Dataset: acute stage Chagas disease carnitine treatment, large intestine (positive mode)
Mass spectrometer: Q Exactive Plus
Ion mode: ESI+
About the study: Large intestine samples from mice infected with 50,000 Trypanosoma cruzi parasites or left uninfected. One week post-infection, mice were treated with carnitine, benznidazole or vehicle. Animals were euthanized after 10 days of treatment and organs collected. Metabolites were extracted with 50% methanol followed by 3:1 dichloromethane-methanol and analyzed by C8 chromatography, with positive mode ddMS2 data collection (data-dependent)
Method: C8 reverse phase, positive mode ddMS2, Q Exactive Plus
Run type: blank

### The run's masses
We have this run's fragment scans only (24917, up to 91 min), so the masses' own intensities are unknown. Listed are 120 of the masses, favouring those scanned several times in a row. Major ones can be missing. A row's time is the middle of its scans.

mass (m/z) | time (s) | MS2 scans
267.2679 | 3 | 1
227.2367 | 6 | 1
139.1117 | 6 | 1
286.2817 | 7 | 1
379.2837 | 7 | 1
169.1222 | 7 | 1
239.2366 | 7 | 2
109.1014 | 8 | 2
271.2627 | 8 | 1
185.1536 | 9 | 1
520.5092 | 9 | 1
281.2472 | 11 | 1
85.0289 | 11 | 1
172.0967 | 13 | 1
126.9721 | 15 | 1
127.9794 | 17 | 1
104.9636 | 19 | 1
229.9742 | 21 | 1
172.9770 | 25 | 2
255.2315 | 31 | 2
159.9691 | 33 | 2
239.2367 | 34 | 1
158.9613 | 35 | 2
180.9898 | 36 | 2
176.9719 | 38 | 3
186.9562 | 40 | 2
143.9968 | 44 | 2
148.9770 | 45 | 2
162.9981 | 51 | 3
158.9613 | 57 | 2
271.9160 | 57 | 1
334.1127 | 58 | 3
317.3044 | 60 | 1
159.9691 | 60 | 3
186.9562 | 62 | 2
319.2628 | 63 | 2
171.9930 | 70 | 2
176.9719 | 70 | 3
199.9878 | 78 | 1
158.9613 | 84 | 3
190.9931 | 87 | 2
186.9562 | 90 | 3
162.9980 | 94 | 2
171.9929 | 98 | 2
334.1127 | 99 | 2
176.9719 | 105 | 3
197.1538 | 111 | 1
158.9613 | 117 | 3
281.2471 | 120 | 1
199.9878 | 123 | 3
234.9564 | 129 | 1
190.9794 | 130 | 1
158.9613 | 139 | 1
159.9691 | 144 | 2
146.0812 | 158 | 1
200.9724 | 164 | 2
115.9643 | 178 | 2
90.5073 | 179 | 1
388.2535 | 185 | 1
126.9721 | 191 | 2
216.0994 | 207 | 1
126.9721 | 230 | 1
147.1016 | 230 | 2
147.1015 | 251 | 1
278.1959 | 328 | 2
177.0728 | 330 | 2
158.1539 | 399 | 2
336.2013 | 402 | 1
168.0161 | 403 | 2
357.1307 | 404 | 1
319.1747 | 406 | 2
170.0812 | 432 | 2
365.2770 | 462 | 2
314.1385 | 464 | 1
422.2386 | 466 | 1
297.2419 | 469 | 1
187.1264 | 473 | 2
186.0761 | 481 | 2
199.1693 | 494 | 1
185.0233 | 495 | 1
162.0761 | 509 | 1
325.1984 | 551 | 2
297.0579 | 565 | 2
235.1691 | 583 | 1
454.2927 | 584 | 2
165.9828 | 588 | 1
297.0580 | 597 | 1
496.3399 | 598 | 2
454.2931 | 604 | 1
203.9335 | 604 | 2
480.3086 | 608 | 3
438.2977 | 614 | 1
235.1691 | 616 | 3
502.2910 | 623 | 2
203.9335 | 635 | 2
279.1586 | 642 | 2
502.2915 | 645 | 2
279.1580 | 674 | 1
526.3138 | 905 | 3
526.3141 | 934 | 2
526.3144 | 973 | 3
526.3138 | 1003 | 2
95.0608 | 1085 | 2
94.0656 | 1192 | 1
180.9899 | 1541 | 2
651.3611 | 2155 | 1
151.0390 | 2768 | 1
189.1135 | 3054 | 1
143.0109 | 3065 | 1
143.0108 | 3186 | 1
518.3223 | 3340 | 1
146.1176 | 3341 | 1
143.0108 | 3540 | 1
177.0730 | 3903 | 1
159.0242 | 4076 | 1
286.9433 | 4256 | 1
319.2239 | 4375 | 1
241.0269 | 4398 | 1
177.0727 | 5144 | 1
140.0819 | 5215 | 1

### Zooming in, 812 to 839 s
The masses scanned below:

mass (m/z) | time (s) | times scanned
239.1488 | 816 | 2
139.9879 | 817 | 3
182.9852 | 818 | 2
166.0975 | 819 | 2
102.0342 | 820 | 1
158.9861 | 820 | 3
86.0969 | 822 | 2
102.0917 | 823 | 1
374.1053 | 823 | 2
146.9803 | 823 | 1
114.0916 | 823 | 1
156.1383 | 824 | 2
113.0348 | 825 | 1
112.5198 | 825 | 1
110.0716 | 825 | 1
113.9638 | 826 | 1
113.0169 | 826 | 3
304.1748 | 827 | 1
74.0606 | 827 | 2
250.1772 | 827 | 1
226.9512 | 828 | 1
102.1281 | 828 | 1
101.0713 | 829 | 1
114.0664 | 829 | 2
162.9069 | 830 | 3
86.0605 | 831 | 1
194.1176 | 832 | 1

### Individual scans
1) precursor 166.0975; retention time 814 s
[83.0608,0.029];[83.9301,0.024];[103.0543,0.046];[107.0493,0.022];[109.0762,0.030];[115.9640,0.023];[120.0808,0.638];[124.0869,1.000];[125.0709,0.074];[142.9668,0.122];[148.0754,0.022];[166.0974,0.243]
Likely formula C8H11N3O ([M+H]+, ion C8H12N3O+). (p = 0.86).
Peak assignments: m/z 124.0869 C6H10N3+; m/z 125.0709 C6H9N2O+; m/z 166.0974 C8H12N3O+ (precursor)

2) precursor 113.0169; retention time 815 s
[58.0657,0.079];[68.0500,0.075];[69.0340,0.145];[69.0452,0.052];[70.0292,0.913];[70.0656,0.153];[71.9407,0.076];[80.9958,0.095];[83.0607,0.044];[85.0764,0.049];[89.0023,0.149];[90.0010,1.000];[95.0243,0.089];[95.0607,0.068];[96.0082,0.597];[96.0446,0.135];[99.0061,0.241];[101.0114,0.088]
Not annotated.

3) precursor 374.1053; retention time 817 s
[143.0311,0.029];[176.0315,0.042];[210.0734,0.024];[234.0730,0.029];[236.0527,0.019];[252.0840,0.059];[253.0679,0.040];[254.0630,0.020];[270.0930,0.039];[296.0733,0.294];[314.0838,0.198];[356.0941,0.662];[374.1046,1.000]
Likely formula C13H21NO10 ([M+Na]+, ion C13H21NNaO10+).

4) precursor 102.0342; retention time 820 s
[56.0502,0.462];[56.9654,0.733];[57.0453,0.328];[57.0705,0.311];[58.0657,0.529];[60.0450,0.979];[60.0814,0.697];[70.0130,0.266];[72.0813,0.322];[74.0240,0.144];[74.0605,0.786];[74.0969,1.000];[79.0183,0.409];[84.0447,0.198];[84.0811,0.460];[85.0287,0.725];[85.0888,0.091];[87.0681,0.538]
Not annotated.

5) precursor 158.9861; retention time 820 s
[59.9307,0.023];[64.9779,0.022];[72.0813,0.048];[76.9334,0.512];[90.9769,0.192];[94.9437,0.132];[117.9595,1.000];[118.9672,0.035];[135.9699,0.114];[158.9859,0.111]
Likely inorganic or metal-containing ion. (p = 0.80)

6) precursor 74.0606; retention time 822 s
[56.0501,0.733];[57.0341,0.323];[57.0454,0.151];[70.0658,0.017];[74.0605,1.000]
Tentative composition C3H8NO+. (p = 0.89).
Candidates for C3H7NO [M+H]+, with the chance of each: 2-aminoprop-2-en-1-ol, C=C(N)CO, p=15%; N-Methylacetamide, CNC(C)=O, p=11%; Propanamide, CCC(N)=O, p=9%; 3-aminoprop-2-en-1-ol, NC=CCO, p=8%; Aminoacetone, CC(=O)CN, p=7%; other, p=50%
Peak assignments: m/z 56.0501 C3H6N+; m/z 57.0341 C3H5O+; m/z 74.0605 C3H8NO+ (precursor)

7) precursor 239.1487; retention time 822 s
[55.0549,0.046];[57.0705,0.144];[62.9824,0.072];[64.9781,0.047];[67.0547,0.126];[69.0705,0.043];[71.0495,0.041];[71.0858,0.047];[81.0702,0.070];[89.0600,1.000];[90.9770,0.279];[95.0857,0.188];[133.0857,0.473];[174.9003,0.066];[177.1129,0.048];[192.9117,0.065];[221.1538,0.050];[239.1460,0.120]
Likely pentaethylene glycol, OCCOCCOCCOCCOCCO or a close isomer (C10H22O6, [M+H]+). (p = 0.80).
Candidates for C10H22O6 [M+H]+, with the chance of each: pentaethylene glycol, OCCOCCOCCOCCOCCO, p=45%; other, p=55%
Peak assignments: m/z 55.0549 C4H7+; m/z 57.0705 C4H9+; m/z 67.0547 C5H7+; m/z 69.0705 C5H9+; m/z 71.0495 C4H7O+; m/z 71.0858 C5H11+; m/z 81.0702 C6H9+; m/z 89.0600 C4H9O2+; m/z 95.0857 C7H11+; m/z 133.0857 C6H13O3+; m/z 177.1129 C8H17O4+

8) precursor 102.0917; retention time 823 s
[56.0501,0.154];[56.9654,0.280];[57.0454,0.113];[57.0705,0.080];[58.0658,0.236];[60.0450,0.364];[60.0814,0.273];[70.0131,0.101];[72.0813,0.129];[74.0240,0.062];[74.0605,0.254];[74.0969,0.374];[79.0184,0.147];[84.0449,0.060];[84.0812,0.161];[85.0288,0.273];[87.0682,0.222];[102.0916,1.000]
Tentative composition C5H12NO+. (p = 0.77).
Peak assignments: m/z 56.0501 C3H6N+; m/z 57.0705 C4H9+; m/z 58.0658 C3H8N+; m/z 60.0450 C2H6NO+; m/z 60.0814 C3H10N+; m/z 72.0813 C4H10N+; m/z 74.0605 C3H8NO+; m/z 74.0969 C4H12N+; m/z 84.0812 C5H10N+; m/z 102.0916 C5H12NO+ (precursor)

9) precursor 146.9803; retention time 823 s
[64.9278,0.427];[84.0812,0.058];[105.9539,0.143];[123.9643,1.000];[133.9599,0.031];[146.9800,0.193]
Likely inorganic or metal-containing ion. (p = 0.80)

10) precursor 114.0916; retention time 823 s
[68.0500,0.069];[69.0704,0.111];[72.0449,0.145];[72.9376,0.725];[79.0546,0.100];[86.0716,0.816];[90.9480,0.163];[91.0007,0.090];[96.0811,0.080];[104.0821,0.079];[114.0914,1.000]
The ion is C6H12NO+.

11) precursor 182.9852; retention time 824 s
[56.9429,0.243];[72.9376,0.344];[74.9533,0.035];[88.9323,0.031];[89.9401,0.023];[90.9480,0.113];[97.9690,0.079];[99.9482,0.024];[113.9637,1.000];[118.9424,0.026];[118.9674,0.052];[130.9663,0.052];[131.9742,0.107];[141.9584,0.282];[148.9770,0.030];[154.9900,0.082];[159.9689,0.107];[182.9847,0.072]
Likely inorganic or metal-containing ion. (p = 0.80)

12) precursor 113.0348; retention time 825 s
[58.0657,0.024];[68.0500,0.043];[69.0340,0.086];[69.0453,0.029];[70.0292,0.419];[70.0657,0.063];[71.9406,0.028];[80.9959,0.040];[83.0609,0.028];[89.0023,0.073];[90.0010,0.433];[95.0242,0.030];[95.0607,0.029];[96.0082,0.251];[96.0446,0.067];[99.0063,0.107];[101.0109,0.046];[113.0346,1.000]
The ion is C4H5N2O2+.

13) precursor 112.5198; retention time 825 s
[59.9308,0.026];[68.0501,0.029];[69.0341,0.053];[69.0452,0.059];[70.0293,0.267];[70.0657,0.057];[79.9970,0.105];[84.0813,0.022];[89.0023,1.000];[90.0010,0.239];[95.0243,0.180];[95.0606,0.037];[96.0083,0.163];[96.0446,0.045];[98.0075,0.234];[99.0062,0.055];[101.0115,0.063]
Not annotated.

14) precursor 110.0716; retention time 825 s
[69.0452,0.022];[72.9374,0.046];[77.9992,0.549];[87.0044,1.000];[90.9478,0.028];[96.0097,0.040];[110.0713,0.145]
Tentative composition C5H8N3+. This scan alone may not settle the call. Much of the strong signal is not assigned to this ion.

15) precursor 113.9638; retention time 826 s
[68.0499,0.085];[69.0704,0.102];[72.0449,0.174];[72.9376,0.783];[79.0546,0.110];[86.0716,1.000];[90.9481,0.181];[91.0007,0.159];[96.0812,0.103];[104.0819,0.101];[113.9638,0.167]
Probably not a sample metabolite as such: iron adduct ion, FeC2H4NO+. (p = 0.97)

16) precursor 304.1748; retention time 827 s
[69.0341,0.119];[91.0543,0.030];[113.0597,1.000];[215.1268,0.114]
[M+NH4]+ of C14H22O6, probably C=C(C)C(=O)OCCOCCOCCOC(=O)C(=C)C. (p = 0.74). Class: Carboxylic acids and derivatives.
Candidates for C14H22O6 [M+NH4]+, with the chance of each: C=C(C)C(=O)OCCOCCOCCOC(=O)C(=C)C, p=74%; other, p=26%
Peak assignments: m/z 69.0341 C4H5O+; m/z 113.0597 C6H9O2+

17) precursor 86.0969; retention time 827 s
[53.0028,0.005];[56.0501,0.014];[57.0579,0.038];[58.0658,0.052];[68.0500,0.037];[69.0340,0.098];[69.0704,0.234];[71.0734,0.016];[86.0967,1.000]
Losses from the precursor: NH3 to 69.0704, C2H4 to 58.0658. Low-mass fragments fit 69.0704 C5H9+.

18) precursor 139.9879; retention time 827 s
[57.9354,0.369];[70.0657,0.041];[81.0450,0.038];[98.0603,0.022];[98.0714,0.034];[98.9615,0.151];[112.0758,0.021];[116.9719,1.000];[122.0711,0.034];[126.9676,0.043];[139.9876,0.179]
Likely inorganic or metal-containing ion. This scan alone may not settle the call. (p = 0.78)

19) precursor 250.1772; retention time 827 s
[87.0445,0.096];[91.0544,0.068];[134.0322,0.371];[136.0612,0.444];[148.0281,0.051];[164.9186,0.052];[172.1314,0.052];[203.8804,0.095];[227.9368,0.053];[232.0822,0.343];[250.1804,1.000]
Losses from the precursor: C6H6 to 172.1314. Low-mass fragments fit 87.0445 C4H7O2+.

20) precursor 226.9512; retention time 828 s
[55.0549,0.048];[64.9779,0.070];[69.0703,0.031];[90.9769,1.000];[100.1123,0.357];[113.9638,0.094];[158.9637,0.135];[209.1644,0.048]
Likely salt cluster ion. (p = 0.97)

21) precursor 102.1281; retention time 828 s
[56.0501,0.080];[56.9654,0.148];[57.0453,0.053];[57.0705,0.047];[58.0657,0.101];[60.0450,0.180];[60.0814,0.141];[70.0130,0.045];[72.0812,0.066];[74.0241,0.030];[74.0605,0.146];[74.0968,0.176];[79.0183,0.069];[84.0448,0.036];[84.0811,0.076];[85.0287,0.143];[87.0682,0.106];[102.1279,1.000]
Tentative composition C6H16N+.

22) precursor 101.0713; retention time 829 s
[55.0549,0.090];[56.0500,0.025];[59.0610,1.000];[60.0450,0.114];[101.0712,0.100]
Likely formula C4H8N2O ([M+H]+, ion C4H9N2O+). (p = 0.89).
Peak assignments: m/z 59.0610 C2H7N2+; m/z 60.0450 C2H6NO+; m/z 101.0712 C4H9N2O+ (precursor)

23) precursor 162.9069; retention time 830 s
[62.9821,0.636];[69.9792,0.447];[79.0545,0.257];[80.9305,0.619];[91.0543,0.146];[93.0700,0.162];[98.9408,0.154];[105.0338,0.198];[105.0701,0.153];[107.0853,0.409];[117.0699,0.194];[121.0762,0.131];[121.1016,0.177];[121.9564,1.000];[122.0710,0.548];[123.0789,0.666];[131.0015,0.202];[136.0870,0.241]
Unknown.

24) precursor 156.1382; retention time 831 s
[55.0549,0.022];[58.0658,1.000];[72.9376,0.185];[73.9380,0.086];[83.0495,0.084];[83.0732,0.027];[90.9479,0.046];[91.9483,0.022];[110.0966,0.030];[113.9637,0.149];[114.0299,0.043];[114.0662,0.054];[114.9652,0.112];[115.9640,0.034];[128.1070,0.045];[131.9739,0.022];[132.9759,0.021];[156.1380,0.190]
[M+H]+ of C9H17NO, probably Triacetonamine, CC1(C)CC(=O)CC(C)(C)N1. (p = 0.88). Class: Piperidines.
Candidates for C9H17NO [M+H]+, with the chance of each: Triacetonamine, CC1(C)CC(=O)CC(C)(C)N1, p=88%; other, p=12%
Peak assignments: m/z 58.0658 C3H8N+; m/z 83.0495 C5H7O+; m/z 128.1070 C7H14NO+; m/z 156.1380 C9H18NO+ (precursor)

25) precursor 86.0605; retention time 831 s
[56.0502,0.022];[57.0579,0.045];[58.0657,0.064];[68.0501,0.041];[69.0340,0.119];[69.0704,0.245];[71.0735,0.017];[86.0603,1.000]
Losses from the precursor: NH3 to 69.0340, H2O to 68.0501, CO to 58.0657. Low-mass fragments fit 69.0340 C4H5O+.

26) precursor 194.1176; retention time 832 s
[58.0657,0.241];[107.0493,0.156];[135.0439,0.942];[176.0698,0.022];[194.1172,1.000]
Tentatively (4-carboxyphenyl)methyl-trimethylazanium, C[N+](C)(C)Cc1ccc(C(=O)O)cc1 (C11H16NO2, [M]+). (p = 0.58).
Candidates for C11H16NO2 [M]+, with the chance of each: (4-carboxyphenyl)methyl-trimethylazanium, C[N+](C)(C)Cc1ccc(C(=O)O)cc1, p=58%; (3-carboxyphenyl)methyl-trimethylazanium, C[N+](C)(C)Cc1cccc(C(=O)O)c1, p=6%; other, p=36%
Peak assignments: m/z 58.0657 C3H8N+; m/z 107.0493 C7H7O+; m/z 135.0439 C8H7O2+; m/z 194.1172 C11H16NO2+ (precursor)

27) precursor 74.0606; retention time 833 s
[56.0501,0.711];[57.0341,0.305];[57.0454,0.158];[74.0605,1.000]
Tentative composition C3H8NO+. (p = 0.89).
Candidates for C3H7NO [M+H]+, with the chance of each: 2-aminoprop-2-en-1-ol, C=C(N)CO, p=15%; N-Methylacetamide, CNC(C)=O, p=11%; Propanamide, CCC(N)=O, p=9%; 3-aminoprop-2-en-1-ol, NC=CCO, p=8%; Aminoacetone, CC(=O)CN, p=7%; other, p=50%
Peak assignments: m/z 56.0501 C3H6N+; m/z 57.0341 C3H5O+; m/z 74.0605 C3H8NO+ (precursor)

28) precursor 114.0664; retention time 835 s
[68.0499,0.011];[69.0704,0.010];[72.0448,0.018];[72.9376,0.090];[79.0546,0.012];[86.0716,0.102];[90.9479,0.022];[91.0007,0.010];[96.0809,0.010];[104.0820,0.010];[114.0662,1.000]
[M+H]+ of C4H7N3O, probably Creatinine, CN1CC(=O)NC1=N.

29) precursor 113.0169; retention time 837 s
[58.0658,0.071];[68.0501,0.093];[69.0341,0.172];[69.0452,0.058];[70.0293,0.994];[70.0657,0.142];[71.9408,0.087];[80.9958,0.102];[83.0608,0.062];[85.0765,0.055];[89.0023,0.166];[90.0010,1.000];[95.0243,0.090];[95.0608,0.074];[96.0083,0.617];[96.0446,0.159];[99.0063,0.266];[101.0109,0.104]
Unknown.

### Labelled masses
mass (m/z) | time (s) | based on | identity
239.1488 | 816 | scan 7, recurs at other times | likely pentaethylene glycol or an isomer, C10H22O6 [M+H]+, usually a lab contaminant (perhaps background, or a peak's tail)
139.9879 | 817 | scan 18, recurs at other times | probably an inorganic or metal-containing ion (perhaps background, or a peak's tail)
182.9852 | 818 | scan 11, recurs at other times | probably an inorganic or metal-containing ion (perhaps background, or a peak's tail)
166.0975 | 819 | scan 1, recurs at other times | probably C8H11N3O [M+H]+ (perhaps background, or a peak's tail)
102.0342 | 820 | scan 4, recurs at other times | unassigned (perhaps background, or a peak's tail)
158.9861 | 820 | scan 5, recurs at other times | probably an inorganic or metal-containing ion (perhaps background, or a peak's tail)
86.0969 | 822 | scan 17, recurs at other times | unassigned (perhaps background, or a peak's tail)
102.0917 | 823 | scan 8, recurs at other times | tentatively C5H12NO+ (perhaps background, or a peak's tail)
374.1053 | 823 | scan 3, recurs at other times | probably C13H21NO10 [M+Na]+ (perhaps background, or a peak's tail)
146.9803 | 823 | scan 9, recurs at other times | probably an inorganic or metal-containing ion (perhaps background, or a peak's tail)
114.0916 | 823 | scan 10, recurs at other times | probably C6H12NO+ (perhaps background, or a peak's tail)
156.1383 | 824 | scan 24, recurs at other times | likely Triacetonamine, C9H17NO [M+H]+, usually a lab contaminant (perhaps background, or a peak's tail)
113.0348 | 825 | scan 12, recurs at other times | probably C4H5N2O2+ (perhaps background, or a peak's tail)
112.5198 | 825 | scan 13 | unassigned
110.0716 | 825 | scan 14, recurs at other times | tentatively C5H8N3+ (the spectrum may be mixed) (perhaps background, or a peak's tail)
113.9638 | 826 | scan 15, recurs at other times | probably an iron adduct ion (perhaps background, or a peak's tail)
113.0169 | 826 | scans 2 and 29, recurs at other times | unassigned (perhaps background, or a peak's tail)
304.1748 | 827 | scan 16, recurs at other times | likely C=C(C)C(=O)OCCOCCOCCOC(=O)C(=C)C, C14H22O6 [M+NH4]+, usually a lab contaminant (perhaps background, or a peak's tail)
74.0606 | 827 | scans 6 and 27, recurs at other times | tentatively C3H8NO+ (perhaps background, or a peak's tail)
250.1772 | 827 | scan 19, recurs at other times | unassigned (perhaps background, or a peak's tail)
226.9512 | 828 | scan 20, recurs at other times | probably a salt cluster ion (perhaps background, or a peak's tail)
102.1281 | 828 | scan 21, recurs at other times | tentatively C6H16N+ (perhaps background, or a peak's tail)
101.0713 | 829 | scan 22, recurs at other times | probably C4H8N2O [M+H]+ (perhaps background, or a peak's tail)
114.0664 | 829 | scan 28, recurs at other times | likely Creatinine, C4H7N3O [M+H]+ (perhaps background, or a peak's tail)
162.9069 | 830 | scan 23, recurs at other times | unassigned (perhaps background, or a peak's tail)
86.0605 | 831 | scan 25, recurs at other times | unassigned (perhaps background, or a peak's tail)
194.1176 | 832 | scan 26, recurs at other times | tentatively (4-carboxyphenyl)methyl-trimethylazanium, C11H16NO2 [M]+, usually a lab contaminant (perhaps background, or a peak's tail)